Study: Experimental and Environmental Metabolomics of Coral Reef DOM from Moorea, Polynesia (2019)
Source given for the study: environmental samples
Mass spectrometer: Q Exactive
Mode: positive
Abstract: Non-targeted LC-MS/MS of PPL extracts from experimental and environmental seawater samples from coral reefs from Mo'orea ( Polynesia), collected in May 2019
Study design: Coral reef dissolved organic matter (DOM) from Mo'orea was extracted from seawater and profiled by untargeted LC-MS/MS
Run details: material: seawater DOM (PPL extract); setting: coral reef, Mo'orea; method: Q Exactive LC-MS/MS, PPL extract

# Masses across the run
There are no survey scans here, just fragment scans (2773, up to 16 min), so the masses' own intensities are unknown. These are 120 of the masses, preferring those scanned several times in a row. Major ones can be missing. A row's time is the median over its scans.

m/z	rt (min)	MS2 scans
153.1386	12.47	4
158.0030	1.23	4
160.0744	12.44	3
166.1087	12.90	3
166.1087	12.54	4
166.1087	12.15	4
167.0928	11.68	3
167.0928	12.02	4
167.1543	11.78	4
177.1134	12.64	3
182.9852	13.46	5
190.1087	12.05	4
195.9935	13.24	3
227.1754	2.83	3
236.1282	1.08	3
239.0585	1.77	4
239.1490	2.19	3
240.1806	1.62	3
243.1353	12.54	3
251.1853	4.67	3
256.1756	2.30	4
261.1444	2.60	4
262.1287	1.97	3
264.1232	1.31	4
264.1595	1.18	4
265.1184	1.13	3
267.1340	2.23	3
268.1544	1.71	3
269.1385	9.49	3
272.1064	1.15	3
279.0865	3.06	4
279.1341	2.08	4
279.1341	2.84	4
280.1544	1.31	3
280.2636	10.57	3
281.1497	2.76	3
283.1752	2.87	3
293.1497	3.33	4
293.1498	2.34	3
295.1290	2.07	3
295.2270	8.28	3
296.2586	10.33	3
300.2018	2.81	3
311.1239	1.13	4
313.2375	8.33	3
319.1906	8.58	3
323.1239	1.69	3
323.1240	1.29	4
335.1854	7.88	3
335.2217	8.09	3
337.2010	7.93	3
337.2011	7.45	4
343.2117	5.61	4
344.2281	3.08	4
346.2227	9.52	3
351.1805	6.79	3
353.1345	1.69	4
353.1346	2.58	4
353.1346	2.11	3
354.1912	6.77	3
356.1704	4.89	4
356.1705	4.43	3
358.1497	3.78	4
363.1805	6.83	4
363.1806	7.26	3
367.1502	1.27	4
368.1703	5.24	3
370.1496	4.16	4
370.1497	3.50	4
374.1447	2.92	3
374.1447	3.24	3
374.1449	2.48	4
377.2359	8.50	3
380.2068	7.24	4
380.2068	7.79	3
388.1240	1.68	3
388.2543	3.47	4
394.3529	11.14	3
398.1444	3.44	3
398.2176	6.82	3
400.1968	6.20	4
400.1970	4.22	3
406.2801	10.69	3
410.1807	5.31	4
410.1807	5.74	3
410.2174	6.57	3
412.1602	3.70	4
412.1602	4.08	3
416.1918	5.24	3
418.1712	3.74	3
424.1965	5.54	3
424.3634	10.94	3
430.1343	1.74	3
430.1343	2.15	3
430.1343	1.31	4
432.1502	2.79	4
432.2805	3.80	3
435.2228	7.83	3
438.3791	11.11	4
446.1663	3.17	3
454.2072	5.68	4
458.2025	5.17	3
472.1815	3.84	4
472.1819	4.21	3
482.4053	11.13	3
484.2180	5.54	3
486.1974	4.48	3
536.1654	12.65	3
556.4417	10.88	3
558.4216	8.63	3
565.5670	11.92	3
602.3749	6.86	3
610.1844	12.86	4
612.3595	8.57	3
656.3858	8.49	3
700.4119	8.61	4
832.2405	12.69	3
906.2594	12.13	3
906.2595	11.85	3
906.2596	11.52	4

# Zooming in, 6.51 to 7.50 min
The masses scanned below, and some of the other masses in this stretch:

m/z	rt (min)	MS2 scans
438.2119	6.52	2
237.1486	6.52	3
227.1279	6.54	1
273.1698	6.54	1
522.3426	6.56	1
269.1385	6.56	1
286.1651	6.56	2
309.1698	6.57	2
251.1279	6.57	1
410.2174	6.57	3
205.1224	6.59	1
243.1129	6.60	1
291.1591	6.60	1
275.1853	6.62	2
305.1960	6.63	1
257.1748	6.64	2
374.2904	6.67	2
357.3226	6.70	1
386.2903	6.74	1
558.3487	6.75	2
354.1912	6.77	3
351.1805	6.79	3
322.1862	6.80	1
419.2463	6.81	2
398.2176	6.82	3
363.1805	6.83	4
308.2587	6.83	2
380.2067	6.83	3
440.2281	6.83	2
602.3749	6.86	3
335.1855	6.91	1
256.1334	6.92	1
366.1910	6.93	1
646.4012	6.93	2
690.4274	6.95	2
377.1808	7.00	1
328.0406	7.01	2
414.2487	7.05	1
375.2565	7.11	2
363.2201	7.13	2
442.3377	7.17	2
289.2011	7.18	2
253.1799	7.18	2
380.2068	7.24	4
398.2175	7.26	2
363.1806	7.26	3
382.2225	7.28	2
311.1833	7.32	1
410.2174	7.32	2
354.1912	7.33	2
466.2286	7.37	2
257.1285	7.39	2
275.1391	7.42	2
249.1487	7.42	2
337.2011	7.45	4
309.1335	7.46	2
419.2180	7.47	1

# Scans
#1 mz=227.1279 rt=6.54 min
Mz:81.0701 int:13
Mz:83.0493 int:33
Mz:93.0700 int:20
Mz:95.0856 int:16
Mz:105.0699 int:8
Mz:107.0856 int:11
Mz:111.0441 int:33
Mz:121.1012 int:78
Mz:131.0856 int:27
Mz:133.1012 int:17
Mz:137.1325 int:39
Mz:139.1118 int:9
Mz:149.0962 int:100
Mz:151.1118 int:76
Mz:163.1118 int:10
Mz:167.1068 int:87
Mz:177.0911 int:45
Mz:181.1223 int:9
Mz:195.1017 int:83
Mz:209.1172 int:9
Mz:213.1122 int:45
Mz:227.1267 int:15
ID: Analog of Methyl jasmonate (CCC=CCC1C(=O)CCC1CC(=O)OC); mass difference +1.9793, +O -CH2. That gives C12H18O4 ([M+H]+). The scaffold is a hypothesis.
Annotated peaks: m/z 227.1267 C12H19O4+ precursor | m/z 209.1172 C12H17O3+ | m/z 195.1017 C11H15O3+ | m/z 177.0911 C11H13O2+ | m/z 167.1068 C10H15O2+ | m/z 163.1118 C11H15O+ | m/z 151.1118 C10H15O+ | m/z 149.0962 C10H13O+ | m/z 133.1012 C10H13+ | m/z 131.0856 C10H11+ | m/z 121.1012 C9H13+ | m/z 111.0441 C6H7O2+ | m/z 107.0856 C8H11+ | m/z 105.0699 C8H9+ | m/z 95.0856 C7H11+ | m/z 93.0700 C7H9+ | m/z 83.0493 C5H7O+ | m/z 81.0701 C6H9+

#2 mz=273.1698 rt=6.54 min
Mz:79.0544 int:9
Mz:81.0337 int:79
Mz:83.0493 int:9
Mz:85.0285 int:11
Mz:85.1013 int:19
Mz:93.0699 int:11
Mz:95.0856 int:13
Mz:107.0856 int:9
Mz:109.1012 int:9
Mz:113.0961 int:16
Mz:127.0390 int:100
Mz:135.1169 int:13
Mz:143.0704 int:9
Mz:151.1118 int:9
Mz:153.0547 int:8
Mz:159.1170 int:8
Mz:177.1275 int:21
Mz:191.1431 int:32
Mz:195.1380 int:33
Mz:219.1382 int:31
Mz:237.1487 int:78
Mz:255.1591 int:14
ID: The ion is C14H25O5+.
Annotated peaks: m/z 255.1591 C14H23O4+ | m/z 237.1487 C14H21O3+ | m/z 219.1382 C14H19O2+ | m/z 195.1380 C12H19O2+ | m/z 191.1431 C13H19O+ | m/z 177.1275 C12H17O+ | m/z 159.1170 C12H15+ | m/z 151.1118 C10H15O+ | m/z 143.0704 C7H11O3+ | m/z 135.1169 C10H15+ | m/z 127.0390 C6H7O3+ | m/z 113.0961 C7H13O+ | m/z 109.1012 C8H13+ | m/z 107.0856 C8H11+ | m/z 95.0856 C7H11+ | m/z 93.0699 C7H9+ | m/z 85.1013 C6H13+ | m/z 85.0285 C4H5O2+ | m/z 83.0493 C5H7O+ | m/z 81.0337 C5H5O+ | m/z 79.0544 C6H7+

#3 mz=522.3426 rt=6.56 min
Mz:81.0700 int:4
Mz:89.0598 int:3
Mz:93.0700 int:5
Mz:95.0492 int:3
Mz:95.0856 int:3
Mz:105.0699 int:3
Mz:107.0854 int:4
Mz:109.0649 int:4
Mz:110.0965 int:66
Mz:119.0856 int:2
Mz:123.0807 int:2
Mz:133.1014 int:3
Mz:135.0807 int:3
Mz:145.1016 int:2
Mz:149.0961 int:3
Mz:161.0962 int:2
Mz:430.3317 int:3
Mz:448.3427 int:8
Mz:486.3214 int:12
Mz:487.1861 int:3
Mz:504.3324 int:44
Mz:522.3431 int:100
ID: The ion is C29H48NO7+.
Annotated peaks: m/z 522.3431 C29H48NO7+ precursor | m/z 504.3324 C29H46NO6+ | m/z 486.3214 C29H44NO5+ | m/z 448.3427 C27H46NO4+ | m/z 430.3317 C27H44NO3+ | m/z 135.0807 C9H11O+ | m/z 110.0965 C7H12N+ | m/z 109.0649 C7H9O+ | m/z 107.0854 C8H11+ | m/z 95.0856 C7H11+ | m/z 95.0492 C6H7O+ | m/z 93.0700 C7H9+ | m/z 81.0700 C6H9+

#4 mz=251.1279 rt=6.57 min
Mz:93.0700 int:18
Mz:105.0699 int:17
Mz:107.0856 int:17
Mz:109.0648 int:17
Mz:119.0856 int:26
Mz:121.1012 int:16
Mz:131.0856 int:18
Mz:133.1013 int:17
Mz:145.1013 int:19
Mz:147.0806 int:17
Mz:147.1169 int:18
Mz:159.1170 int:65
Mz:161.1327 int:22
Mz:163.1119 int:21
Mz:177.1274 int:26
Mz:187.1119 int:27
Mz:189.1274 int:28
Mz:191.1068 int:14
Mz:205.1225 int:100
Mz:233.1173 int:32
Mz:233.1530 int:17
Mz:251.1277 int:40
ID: The ion is C14H19O4+.
Annotated peaks: m/z 251.1277 C14H19O4+ precursor | m/z 233.1173 C14H17O3+ | m/z 205.1225 C13H17O2+ | m/z 191.1068 C12H15O2+ | m/z 189.1274 C13H17O+ | m/z 187.1119 C13H15O+ | m/z 177.1274 C12H17O+ | m/z 163.1119 C11H15O+ | m/z 161.1327 C12H17+ | m/z 159.1170 C12H15+ | m/z 147.1169 C11H15+ | m/z 147.0806 C10H11O+ | m/z 145.1013 C11H13+ | m/z 133.1013 C10H13+ | m/z 131.0856 C10H11+ | m/z 121.1012 C9H13+ | m/z 119.0856 C9H11+ | m/z 109.0648 C7H9O+ | m/z 107.0856 C8H11+ | m/z 105.0699 C8H9+ | m/z 93.0700 C7H9+

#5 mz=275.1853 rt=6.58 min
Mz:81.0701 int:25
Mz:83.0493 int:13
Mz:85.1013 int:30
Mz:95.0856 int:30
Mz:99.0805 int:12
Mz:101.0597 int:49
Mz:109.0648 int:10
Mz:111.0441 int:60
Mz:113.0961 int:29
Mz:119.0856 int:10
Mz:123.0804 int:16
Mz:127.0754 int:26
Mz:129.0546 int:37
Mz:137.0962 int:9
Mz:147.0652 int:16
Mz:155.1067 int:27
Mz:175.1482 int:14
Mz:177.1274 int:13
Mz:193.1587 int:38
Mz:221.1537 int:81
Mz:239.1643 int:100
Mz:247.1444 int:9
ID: C14H27O5+; most likely C14H26O5 as [M+H]+. No structure assigned.
Annotated peaks: m/z 239.1643 C14H23O3+ | m/z 221.1537 C14H21O2+ | m/z 193.1587 C13H21O+ | m/z 177.1274 C12H17O+ | m/z 175.1482 C13H19+ | m/z 155.1067 C9H15O2+ | m/z 147.0652 C6H11O4+ | m/z 137.0962 C9H13O+ | m/z 129.0546 C6H9O3+ | m/z 127.0754 C7H11O2+ | m/z 123.0804 C8H11O+ | m/z 119.0856 C9H11+ | m/z 113.0961 C7H13O+ | m/z 111.0441 C6H7O2+ | m/z 109.0648 C7H9O+ | m/z 101.0597 C5H9O2+ | m/z 99.0805 C6H11O+ | m/z 95.0856 C7H11+ | m/z 85.1013 C6H13+ | m/z 83.0493 C5H7O+ | m/z 81.0701 C6H9+

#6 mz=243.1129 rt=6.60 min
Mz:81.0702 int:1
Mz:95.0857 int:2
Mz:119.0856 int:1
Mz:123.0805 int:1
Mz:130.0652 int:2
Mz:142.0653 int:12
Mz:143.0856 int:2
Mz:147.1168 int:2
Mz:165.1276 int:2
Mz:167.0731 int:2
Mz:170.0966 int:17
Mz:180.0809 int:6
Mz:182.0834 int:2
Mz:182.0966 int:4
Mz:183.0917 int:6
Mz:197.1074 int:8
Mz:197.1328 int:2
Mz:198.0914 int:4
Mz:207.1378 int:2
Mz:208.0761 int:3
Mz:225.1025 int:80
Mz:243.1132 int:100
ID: C14H15N2O2+; most likely C14H14N2O2 as [M+H]+. No structure assigned.
Annotated peaks: m/z 243.1132 C14H15N2O2+ precursor | m/z 225.1025 C14H13N2O+ | m/z 198.0914 C13H12NO+ | m/z 197.1074 C13H13N2+ | m/z 183.0917 C12H11N2+ | m/z 182.0966 C13H12N+ | m/z 180.0809 C13H10N+ | m/z 170.0966 C12H12N+ | m/z 142.0653 C10H8N+

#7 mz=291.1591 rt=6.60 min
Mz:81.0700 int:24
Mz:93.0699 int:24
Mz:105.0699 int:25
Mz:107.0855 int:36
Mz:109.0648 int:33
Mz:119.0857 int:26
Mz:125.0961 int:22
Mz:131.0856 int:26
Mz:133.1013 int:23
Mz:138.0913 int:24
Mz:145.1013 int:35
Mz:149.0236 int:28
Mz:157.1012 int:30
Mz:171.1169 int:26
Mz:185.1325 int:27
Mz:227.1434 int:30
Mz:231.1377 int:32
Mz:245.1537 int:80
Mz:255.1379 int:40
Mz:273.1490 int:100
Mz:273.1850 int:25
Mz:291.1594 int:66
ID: The ion is C17H23O4+. May be an in-source fragment.
Annotated peaks: m/z 291.1594 C17H23O4+ precursor | m/z 273.1490 C17H21O3+ | m/z 255.1379 C17H19O2+ | m/z 245.1537 C16H21O2+ | m/z 231.1377 C15H19O2+ | m/z 227.1434 C16H19O+ | m/z 185.1325 C14H17+ | m/z 171.1169 C13H15+ | m/z 157.1012 C12H13+ | m/z 149.0236 C8H5O3+ | m/z 145.1013 C11H13+ | m/z 133.1013 C10H13+ | m/z 131.0856 C10H11+ | m/z 125.0961 C8H13O+ | m/z 119.0857 C9H11+ | m/z 109.0648 C7H9O+ | m/z 107.0855 C8H11+ | m/z 105.0699 C8H9+ | m/z 93.0699 C7H9+ | m/z 81.0700 C6H9+

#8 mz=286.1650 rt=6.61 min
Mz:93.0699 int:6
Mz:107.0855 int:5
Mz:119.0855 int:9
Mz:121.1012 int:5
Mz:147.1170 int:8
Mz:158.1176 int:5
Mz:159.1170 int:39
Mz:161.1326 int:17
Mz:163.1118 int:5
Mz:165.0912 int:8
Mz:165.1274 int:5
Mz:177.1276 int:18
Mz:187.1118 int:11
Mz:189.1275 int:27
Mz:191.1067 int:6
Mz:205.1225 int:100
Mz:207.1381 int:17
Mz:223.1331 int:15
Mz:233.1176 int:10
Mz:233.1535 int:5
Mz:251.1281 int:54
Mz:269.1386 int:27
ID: The ion is C14H24NO5+.
Annotated peaks: m/z 269.1386 C14H21O5+ | m/z 251.1281 C14H19O4+ | m/z 233.1176 C14H17O3+ | m/z 223.1331 C13H19O3+ | m/z 207.1381 C13H19O2+ | m/z 205.1225 C13H17O2+ | m/z 191.1067 C12H15O2+ | m/z 189.1275 C13H17O+ | m/z 187.1118 C13H15O+ | m/z 177.1276 C12H17O+ | m/z 165.1274 C11H17O+ | m/z 165.0912 C10H13O2+ | m/z 163.1118 C11H15O+ | m/z 161.1326 C12H17+ | m/z 159.1170 C12H15+ | m/z 158.1176 C8H16NO2+ | m/z 147.1170 C11H15+ | m/z 121.1012 C9H13+ | m/z 119.0855 C9H11+ | m/z 107.0855 C8H11+ | m/z 93.0699 C7H9+

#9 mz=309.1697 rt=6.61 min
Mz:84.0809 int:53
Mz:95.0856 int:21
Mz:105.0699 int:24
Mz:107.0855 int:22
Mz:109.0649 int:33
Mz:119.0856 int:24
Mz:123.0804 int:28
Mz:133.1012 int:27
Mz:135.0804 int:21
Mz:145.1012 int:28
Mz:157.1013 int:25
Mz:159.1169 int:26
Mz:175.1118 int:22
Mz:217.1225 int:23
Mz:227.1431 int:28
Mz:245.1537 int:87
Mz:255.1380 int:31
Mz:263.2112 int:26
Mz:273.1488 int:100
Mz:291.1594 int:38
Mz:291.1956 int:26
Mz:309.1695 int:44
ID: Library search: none. Formula: undetermined. Losses from the precursor: H2O to 291.1594, 2 H2O to 273.1488, 3 H2O to 255.1380, CH2O2 + H2O to 245.1537. Low-mass fragments fit 159.1169 C12H15+, 157.1013 C12H13+, 145.1012 C11H13+, 135.0804 C9H11O+, 133.1012 C10H13+, 123.0804 C8H11O+, 119.0856 C9H11+, 109.0649 C7H9O+, 107.0855 C8H11+, 105.0699 C8H9+, 95.0856 C7H11+, 84.0809 C5H10N+. Commonly read as 84.0809 (lysine or pipecolate immonium), though other structures fit.

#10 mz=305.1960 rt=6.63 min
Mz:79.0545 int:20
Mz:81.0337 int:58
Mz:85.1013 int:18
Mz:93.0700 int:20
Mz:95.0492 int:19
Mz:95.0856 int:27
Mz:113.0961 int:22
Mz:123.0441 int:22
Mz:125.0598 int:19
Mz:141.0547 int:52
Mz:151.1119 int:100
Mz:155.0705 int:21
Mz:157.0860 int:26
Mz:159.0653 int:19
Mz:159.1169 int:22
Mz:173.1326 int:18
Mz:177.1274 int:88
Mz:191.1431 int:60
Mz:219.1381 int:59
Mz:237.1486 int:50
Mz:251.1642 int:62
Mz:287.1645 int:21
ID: C15H29O6+; most likely C15H28O6 as [M+H]+. No structure assigned.
Annotated peaks: m/z 251.1642 C15H23O3+ | m/z 237.1486 C14H21O3+ | m/z 219.1381 C14H19O2+ | m/z 191.1431 C13H19O+ | m/z 177.1274 C12H17O+ | m/z 173.1326 C13H17+ | m/z 159.1169 C12H15+ | m/z 159.0653 C7H11O4+ | m/z 157.0860 C8H13O3+ | m/z 155.0705 C8H11O3+ | m/z 151.1119 C10H15O+ | m/z 141.0547 C7H9O3+ | m/z 125.0598 C7H9O2+ | m/z 123.0441 C7H7O2+ | m/z 113.0961 C7H13O+ | m/z 95.0856 C7H11+ | m/z 95.0492 C6H7O+ | m/z 93.0700 C7H9+ | m/z 85.1013 C6H13+ | m/z 81.0337 C5H5O+ | m/z 79.0545 C6H7+

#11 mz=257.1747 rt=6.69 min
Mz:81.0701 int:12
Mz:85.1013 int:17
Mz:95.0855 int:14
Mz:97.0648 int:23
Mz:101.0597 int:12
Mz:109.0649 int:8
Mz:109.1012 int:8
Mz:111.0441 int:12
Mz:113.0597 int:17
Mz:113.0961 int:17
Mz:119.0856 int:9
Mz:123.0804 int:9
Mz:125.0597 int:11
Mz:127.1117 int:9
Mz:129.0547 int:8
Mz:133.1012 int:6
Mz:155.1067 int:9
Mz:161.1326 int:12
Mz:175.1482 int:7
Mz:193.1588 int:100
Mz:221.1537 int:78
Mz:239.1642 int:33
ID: Comes out with scan 5, and the two masses fit one molecule, C14H26O5, as [M+H]+ there and [M+H-H2O]+ here. So this ion is probably C14H25O4+.
Annotated peaks: m/z 239.1642 C14H23O3+ | m/z 221.1537 C14H21O2+ | m/z 193.1588 C13H21O+ | m/z 175.1482 C13H19+ | m/z 161.1326 C12H17+ | m/z 155.1067 C9H15O2+ | m/z 133.1012 C10H13+ | m/z 129.0547 C6H9O3+ | m/z 127.1117 C8H15O+ | m/z 125.0597 C7H9O2+ | m/z 123.0804 C8H11O+ | m/z 119.0856 C9H11+ | m/z 113.0961 C7H13O+ | m/z 113.0597 C6H9O2+ | m/z 111.0441 C6H7O2+ | m/z 109.1012 C8H13+ | m/z 109.0649 C7H9O+ | m/z 101.0597 C5H9O2+ | m/z 97.0648 C6H9O+ | m/z 95.0855 C7H11+ | m/z 85.1013 C6H13+ | m/z 81.0701 C6H9+

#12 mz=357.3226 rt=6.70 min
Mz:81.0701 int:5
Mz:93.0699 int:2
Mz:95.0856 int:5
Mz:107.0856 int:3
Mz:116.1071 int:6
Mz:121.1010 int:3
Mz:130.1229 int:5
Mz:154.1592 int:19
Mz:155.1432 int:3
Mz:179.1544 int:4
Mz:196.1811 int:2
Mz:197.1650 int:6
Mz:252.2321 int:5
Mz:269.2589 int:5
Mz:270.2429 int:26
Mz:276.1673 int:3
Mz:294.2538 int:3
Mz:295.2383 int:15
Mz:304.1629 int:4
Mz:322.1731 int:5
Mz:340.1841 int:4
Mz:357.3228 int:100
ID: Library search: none. Ranked ion formulas (unconfirmed): C19H41N4O2+ 0.17. Low-mass fragments fit 155.1432 C10H19O+, 154.1592 C10H20N+, 130.1229 C7H16NO+, 121.1010 C9H13+, 116.1071 C6H14NO+, 107.0856 C8H11+, 95.0856 C7H11+, 93.0699 C7H9+, 81.0701 C6H9+.

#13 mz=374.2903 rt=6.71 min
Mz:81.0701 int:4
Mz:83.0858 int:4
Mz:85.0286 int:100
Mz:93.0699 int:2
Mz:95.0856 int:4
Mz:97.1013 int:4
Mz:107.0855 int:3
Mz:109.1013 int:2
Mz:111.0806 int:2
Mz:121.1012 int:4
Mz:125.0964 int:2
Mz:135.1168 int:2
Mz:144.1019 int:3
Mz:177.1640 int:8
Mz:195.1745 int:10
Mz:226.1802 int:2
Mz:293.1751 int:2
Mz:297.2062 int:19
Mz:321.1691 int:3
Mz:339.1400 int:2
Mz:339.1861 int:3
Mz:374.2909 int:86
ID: CAR 13:0;O, C20H39NO5, [M+H]+; acylcarnitine by its class-specific fragments. The places of the oxygens and of any double bond are not determined.
Annotated peaks: m/z 374.2909 C20H40NO5+ precursor | m/z 297.2062 C17H29O4+ | m/z 195.1745 C13H23O+ | m/z 177.1640 C13H21+ | m/z 97.1013 C7H13+ | m/z 95.0856 C7H11+ | m/z 85.0286 C4H5O2+

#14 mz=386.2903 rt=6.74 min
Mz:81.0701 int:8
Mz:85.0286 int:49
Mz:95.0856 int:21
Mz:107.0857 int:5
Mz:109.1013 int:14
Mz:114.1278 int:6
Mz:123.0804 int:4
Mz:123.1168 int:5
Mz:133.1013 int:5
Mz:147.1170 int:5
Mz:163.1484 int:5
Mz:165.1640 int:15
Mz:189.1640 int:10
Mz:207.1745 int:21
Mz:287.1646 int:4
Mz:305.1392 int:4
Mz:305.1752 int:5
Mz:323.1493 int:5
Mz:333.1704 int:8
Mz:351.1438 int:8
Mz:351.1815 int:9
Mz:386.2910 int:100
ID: [M+H]+ of CAR 14:1;O, C21H39NO5 (rule-based lipid annotation).
Annotated peaks: m/z 386.2910 C21H40NO5+ precursor | m/z 207.1745 C14H23O+ | m/z 189.1640 C14H21+ | m/z 165.1640 C12H21+ | m/z 163.1484 C12H19+ | m/z 147.1170 C11H15+ | m/z 133.1013 C10H13+ | m/z 123.1168 C9H15+ | m/z 123.0804 C8H11O+ | m/z 114.1278 C7H16N+ | m/z 109.1013 C8H13+ | m/z 107.0857 C8H11+ | m/z 95.0856 C7H11+ | m/z 85.0286 C4H5O2+ | m/z 81.0701 C6H9+

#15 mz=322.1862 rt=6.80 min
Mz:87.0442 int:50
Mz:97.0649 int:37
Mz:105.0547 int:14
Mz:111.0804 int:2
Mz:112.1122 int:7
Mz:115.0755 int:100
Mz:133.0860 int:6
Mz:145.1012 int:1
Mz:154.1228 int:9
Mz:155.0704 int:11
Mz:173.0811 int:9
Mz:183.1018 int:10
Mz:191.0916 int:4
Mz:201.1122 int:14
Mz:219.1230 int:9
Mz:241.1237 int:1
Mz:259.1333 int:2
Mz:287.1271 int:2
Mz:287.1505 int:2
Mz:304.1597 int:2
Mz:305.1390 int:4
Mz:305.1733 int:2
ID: C14H28NO7+; most likely C14H24O7 as [M+NH4]+. No structure assigned.
Annotated peaks: m/z 219.1230 C10H19O5+ | m/z 201.1122 C10H17O4+ | m/z 173.0811 C8H13O4+ | m/z 155.0704 C8H11O3+ | m/z 154.1228 C9H16NO+ | m/z 133.0860 C6H13O3+ | m/z 115.0755 C6H11O2+ | m/z 105.0547 C4H9O3+ | m/z 97.0649 C6H9O+ | m/z 87.0442 C4H7O2+

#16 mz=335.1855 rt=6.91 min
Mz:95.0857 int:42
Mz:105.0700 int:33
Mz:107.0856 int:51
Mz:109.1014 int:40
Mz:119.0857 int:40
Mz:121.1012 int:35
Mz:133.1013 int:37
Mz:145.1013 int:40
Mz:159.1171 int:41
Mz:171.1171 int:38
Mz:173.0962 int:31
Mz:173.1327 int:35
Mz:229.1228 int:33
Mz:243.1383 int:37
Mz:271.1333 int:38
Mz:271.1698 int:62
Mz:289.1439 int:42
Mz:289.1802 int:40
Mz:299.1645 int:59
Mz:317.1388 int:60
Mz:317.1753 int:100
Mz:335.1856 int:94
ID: The ion is C19H27O5+.
Annotated peaks: m/z 335.1856 C19H27O5+ precursor | m/z 317.1753 C19H25O4+ | m/z 299.1645 C19H23O3+ | m/z 289.1802 C18H25O3+ | m/z 289.1439 C17H21O4+ | m/z 271.1698 C18H23O2+ | m/z 271.1333 C17H19O3+ | m/z 243.1383 C16H19O2+ | m/z 229.1228 C15H17O2+ | m/z 173.1327 C13H17+ | m/z 173.0962 C12H13O+ | m/z 171.1171 C13H15+ | m/z 159.1171 C12H15+ | m/z 145.1013 C11H13+ | m/z 133.1013 C10H13+ | m/z 121.1012 C9H13+ | m/z 119.0857 C9H11+ | m/z 109.1014 C8H13+ | m/z 107.0856 C8H11+ | m/z 105.0700 C8H9+ | m/z 95.0857 C7H11+

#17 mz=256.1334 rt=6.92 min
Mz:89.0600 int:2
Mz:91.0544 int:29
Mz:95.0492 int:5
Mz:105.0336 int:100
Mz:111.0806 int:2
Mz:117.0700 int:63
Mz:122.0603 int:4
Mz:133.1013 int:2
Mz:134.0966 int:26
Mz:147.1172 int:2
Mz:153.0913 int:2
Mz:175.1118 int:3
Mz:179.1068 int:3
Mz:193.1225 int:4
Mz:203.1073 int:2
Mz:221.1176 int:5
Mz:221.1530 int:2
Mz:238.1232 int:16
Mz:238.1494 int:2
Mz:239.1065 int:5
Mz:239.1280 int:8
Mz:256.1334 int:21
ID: [M+H]+ of N-Benzoyl-L-phenylalaninol (C16H17NO2); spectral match. O=C(NC(CO)Cc1ccccc1)c1ccccc1 Isomers are not excluded. Compound class: Benzenoids / Benzene and substituted derivatives.
Annotated peaks: m/z 256.1334 C16H18NO2+ precursor | m/z 239.1065 C16H15O2+ | m/z 238.1232 C16H16NO+ | m/z 134.0966 C9H12N+ | m/z 122.0603 C7H8NO+ from *NC(=O)c1ccccc1 | m/z 117.0700 C9H9+ | m/z 105.0336 C7H5O+ benzoyl | m/z 95.0492 C6H7O+ | m/z 91.0544 C7H7+ benzyl/tropylium

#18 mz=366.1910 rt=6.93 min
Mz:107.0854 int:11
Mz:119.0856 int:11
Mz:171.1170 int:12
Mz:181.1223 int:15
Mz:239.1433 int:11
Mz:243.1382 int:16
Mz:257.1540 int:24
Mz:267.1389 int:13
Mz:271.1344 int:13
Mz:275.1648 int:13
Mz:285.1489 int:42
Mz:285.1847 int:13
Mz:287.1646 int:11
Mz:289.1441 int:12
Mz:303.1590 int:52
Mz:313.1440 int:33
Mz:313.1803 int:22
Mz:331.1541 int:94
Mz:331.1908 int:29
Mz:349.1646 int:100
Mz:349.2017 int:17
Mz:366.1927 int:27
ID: C19H28NO6+; most likely C19H24O6 as [M+NH4]+. No structure assigned.
Annotated peaks: m/z 366.1927 C19H28NO6+ precursor | m/z 349.1646 C19H25O6+ | m/z 331.1541 C19H23O5+ | m/z 313.1440 C19H21O4+ | m/z 303.1590 C18H23O4+ | m/z 289.1441 C17H21O4+ | m/z 287.1646 C18H23O3+ | m/z 285.1489 C18H21O3+ | m/z 275.1648 C17H23O3+ | m/z 267.1389 C18H19O2+ | m/z 257.1540 C17H21O2+ | m/z 243.1382 C16H19O2+ | m/z 239.1433 C17H19O+ | m/z 181.1223 C11H17O2+ | m/z 171.1170 C13H15+ | m/z 119.0856 C9H11+ | m/z 107.0854 C8H11+

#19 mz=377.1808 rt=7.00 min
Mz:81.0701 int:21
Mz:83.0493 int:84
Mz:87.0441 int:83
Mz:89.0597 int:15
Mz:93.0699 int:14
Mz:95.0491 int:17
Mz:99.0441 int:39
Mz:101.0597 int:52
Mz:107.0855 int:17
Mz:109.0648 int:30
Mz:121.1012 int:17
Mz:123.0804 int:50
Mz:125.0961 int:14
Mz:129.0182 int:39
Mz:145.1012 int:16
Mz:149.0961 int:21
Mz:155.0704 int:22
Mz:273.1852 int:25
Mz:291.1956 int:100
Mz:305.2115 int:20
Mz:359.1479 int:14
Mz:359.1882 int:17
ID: C17H29O9+; most likely C17H28O9 as [M+H]+. No structure assigned. This scan alone may not settle the call.
Annotated peaks: m/z 155.0704 C8H11O3+ | m/z 149.0961 C10H13O+ | m/z 145.1012 C11H13+ | m/z 129.0182 C5H5O4+ | m/z 125.0961 C8H13O+ | m/z 123.0804 C8H11O+ | m/z 121.1012 C9H13+ | m/z 109.0648 C7H9O+ | m/z 107.0855 C8H11+ | m/z 101.0597 C5H9O2+ | m/z 99.0441 C5H7O2+ | m/z 95.0491 C6H7O+ | m/z 93.0699 C7H9+ | m/z 89.0597 C4H9O2+ | m/z 87.0441 C4H7O2+ | m/z 83.0493 C5H7O+ | m/z 81.0701 C6H9+

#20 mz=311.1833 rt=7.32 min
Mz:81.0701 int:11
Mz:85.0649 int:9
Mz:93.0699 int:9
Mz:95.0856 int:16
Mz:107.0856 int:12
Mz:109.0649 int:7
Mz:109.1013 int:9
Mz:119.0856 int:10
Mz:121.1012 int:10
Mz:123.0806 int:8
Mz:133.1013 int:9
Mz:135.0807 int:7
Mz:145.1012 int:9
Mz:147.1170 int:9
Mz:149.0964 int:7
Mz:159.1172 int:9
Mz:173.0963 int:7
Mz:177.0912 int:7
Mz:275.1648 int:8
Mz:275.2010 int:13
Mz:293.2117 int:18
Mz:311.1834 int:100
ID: The ion is C15H28NaO5+. Another ion of the same compound would help confirm this.
Annotated peaks: m/z 311.1834 C15H28NaO5+ precursor | m/z 173.0963 C12H13O+ | m/z 159.1172 C12H15+ | m/z 149.0964 C10H13O+ | m/z 147.1170 C11H15+ | m/z 145.1012 C11H13+ | m/z 135.0807 C9H11O+ | m/z 133.1013 C10H13+ | m/z 123.0806 C8H11O+ | m/z 121.1012 C9H13+ | m/z 119.0856 C9H11+ | m/z 109.1013 C8H13+ | m/z 109.0649 C7H9O+ | m/z 107.0856 C8H11+ | m/z 95.0856 C7H11+ | m/z 93.0699 C7H9+ | m/z 85.0649 C5H9O+ | m/z 81.0701 C6H9+

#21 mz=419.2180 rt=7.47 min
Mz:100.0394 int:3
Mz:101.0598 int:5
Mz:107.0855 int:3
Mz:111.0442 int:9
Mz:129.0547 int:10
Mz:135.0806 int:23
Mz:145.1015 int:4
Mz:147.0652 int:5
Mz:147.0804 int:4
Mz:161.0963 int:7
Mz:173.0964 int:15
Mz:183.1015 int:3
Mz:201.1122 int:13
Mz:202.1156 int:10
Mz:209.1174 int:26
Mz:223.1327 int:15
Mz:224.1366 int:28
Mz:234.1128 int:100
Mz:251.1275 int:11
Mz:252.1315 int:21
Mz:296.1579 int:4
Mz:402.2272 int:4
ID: C22H31N2O6+; most likely C22H27NO6 as [M+NH4]+. No structure assigned.
Annotated peaks: m/z 251.1275 C14H19O4+ | m/z 234.1128 C13H16NO3+ | m/z 223.1327 C13H19O3+ | m/z 209.1174 C12H17O3+ | m/z 201.1122 C10H17O4+ | m/z 173.0964 C12H13O+ | m/z 161.0963 C11H13O+ | m/z 147.0804 C10H11O+ | m/z 147.0652 C6H11O4+ | m/z 135.0806 C9H11O+ | m/z 129.0547 C6H9O3+ | m/z 111.0442 C6H7O2+ | m/z 101.0598 C5H9O2+

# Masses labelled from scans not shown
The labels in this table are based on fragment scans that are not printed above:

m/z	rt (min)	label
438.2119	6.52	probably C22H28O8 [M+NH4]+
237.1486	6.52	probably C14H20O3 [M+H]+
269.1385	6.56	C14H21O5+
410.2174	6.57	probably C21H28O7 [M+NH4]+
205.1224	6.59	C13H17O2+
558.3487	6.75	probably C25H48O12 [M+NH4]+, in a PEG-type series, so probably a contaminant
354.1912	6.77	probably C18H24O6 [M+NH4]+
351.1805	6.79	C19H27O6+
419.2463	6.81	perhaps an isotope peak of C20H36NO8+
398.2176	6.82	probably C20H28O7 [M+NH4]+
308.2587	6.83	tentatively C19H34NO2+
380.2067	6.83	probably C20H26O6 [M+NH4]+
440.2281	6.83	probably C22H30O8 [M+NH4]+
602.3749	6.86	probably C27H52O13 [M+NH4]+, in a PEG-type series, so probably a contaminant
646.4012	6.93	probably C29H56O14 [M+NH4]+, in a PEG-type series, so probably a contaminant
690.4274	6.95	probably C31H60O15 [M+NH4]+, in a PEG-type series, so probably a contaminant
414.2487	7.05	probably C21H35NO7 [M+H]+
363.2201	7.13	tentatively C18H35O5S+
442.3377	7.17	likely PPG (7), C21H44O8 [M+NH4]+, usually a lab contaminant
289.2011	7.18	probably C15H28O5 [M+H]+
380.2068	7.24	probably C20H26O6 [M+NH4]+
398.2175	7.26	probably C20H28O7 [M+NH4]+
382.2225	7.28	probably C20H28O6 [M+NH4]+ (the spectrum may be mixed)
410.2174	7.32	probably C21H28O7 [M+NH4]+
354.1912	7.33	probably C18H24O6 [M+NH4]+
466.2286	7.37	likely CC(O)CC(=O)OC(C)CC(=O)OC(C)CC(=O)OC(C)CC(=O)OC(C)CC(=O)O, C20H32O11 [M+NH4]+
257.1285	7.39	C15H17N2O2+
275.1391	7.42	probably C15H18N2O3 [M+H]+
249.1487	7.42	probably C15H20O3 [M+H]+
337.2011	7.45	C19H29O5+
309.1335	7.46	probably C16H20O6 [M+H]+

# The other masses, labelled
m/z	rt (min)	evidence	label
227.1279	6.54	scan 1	probably C12H18O4 [M+H]+
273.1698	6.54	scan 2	C14H25O5+
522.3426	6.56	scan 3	C29H48NO7+
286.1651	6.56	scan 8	C14H24NO5+
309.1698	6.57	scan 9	unknown
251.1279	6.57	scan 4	C14H19O4+
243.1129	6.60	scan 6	probably C14H14N2O2 [M+H]+
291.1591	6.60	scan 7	C17H23O4+
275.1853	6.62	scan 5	probably C14H26O5 [M+H]+
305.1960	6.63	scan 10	probably C15H28O6 [M+H]+
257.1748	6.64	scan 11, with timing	probably [M+H-H2O]+ of the molecule that gives 275.1853 (C14H26O5)
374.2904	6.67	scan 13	CAR 13:0;O, C20H39NO5 [M+H]+
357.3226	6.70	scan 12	unknown
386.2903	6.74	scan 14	CAR 14:1;O, C21H39NO5 [M+H]+
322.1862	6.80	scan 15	probably C14H24O7 [M+NH4]+
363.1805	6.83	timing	probably [M+H-H2O]+ of the molecule that gives 398.2176 (C20H28O7)
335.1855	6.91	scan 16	C19H27O5+
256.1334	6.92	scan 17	putatively N-Benzoyl-L-phenylalaninol, C16H17NO2 [M+H]+
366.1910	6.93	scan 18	probably C19H24O6 [M+NH4]+
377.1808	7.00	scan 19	probably C17H28O9 [M+H]+
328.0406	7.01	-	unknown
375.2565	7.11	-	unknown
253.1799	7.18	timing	probably [M+H-2H2O]+ of the molecule that gives 289.2011 (C15H28O5)
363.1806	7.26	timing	probably [M+H-H2O]+ of the molecule that gives 398.2175 (C20H28O7)
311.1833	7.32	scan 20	probably C15H28NaO5+
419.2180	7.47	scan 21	probably C22H27NO6 [M+NH4]+

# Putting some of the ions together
- At 6.62 min, 2 masses probably come from one molecule, C14H26O5: 275.1853 [M+H]+ and 257.1748 [M+H-H2O]+.
- At 6.82 min, 2 masses probably come from one molecule, C20H28O7: 398.2176 [M+NH4]+ and 363.1805 [M+H-H2O]+.
- At 7.18 min, 2 masses probably come from one molecule, C15H28O5: 289.2011 [M+H]+ and 253.1799 [M+H-2H2O]+.
- At 7.26 min, 2 masses probably come from one molecule, C20H28O7: 398.2175 [M+NH4]+ and 363.1806 [M+H-H2O]+.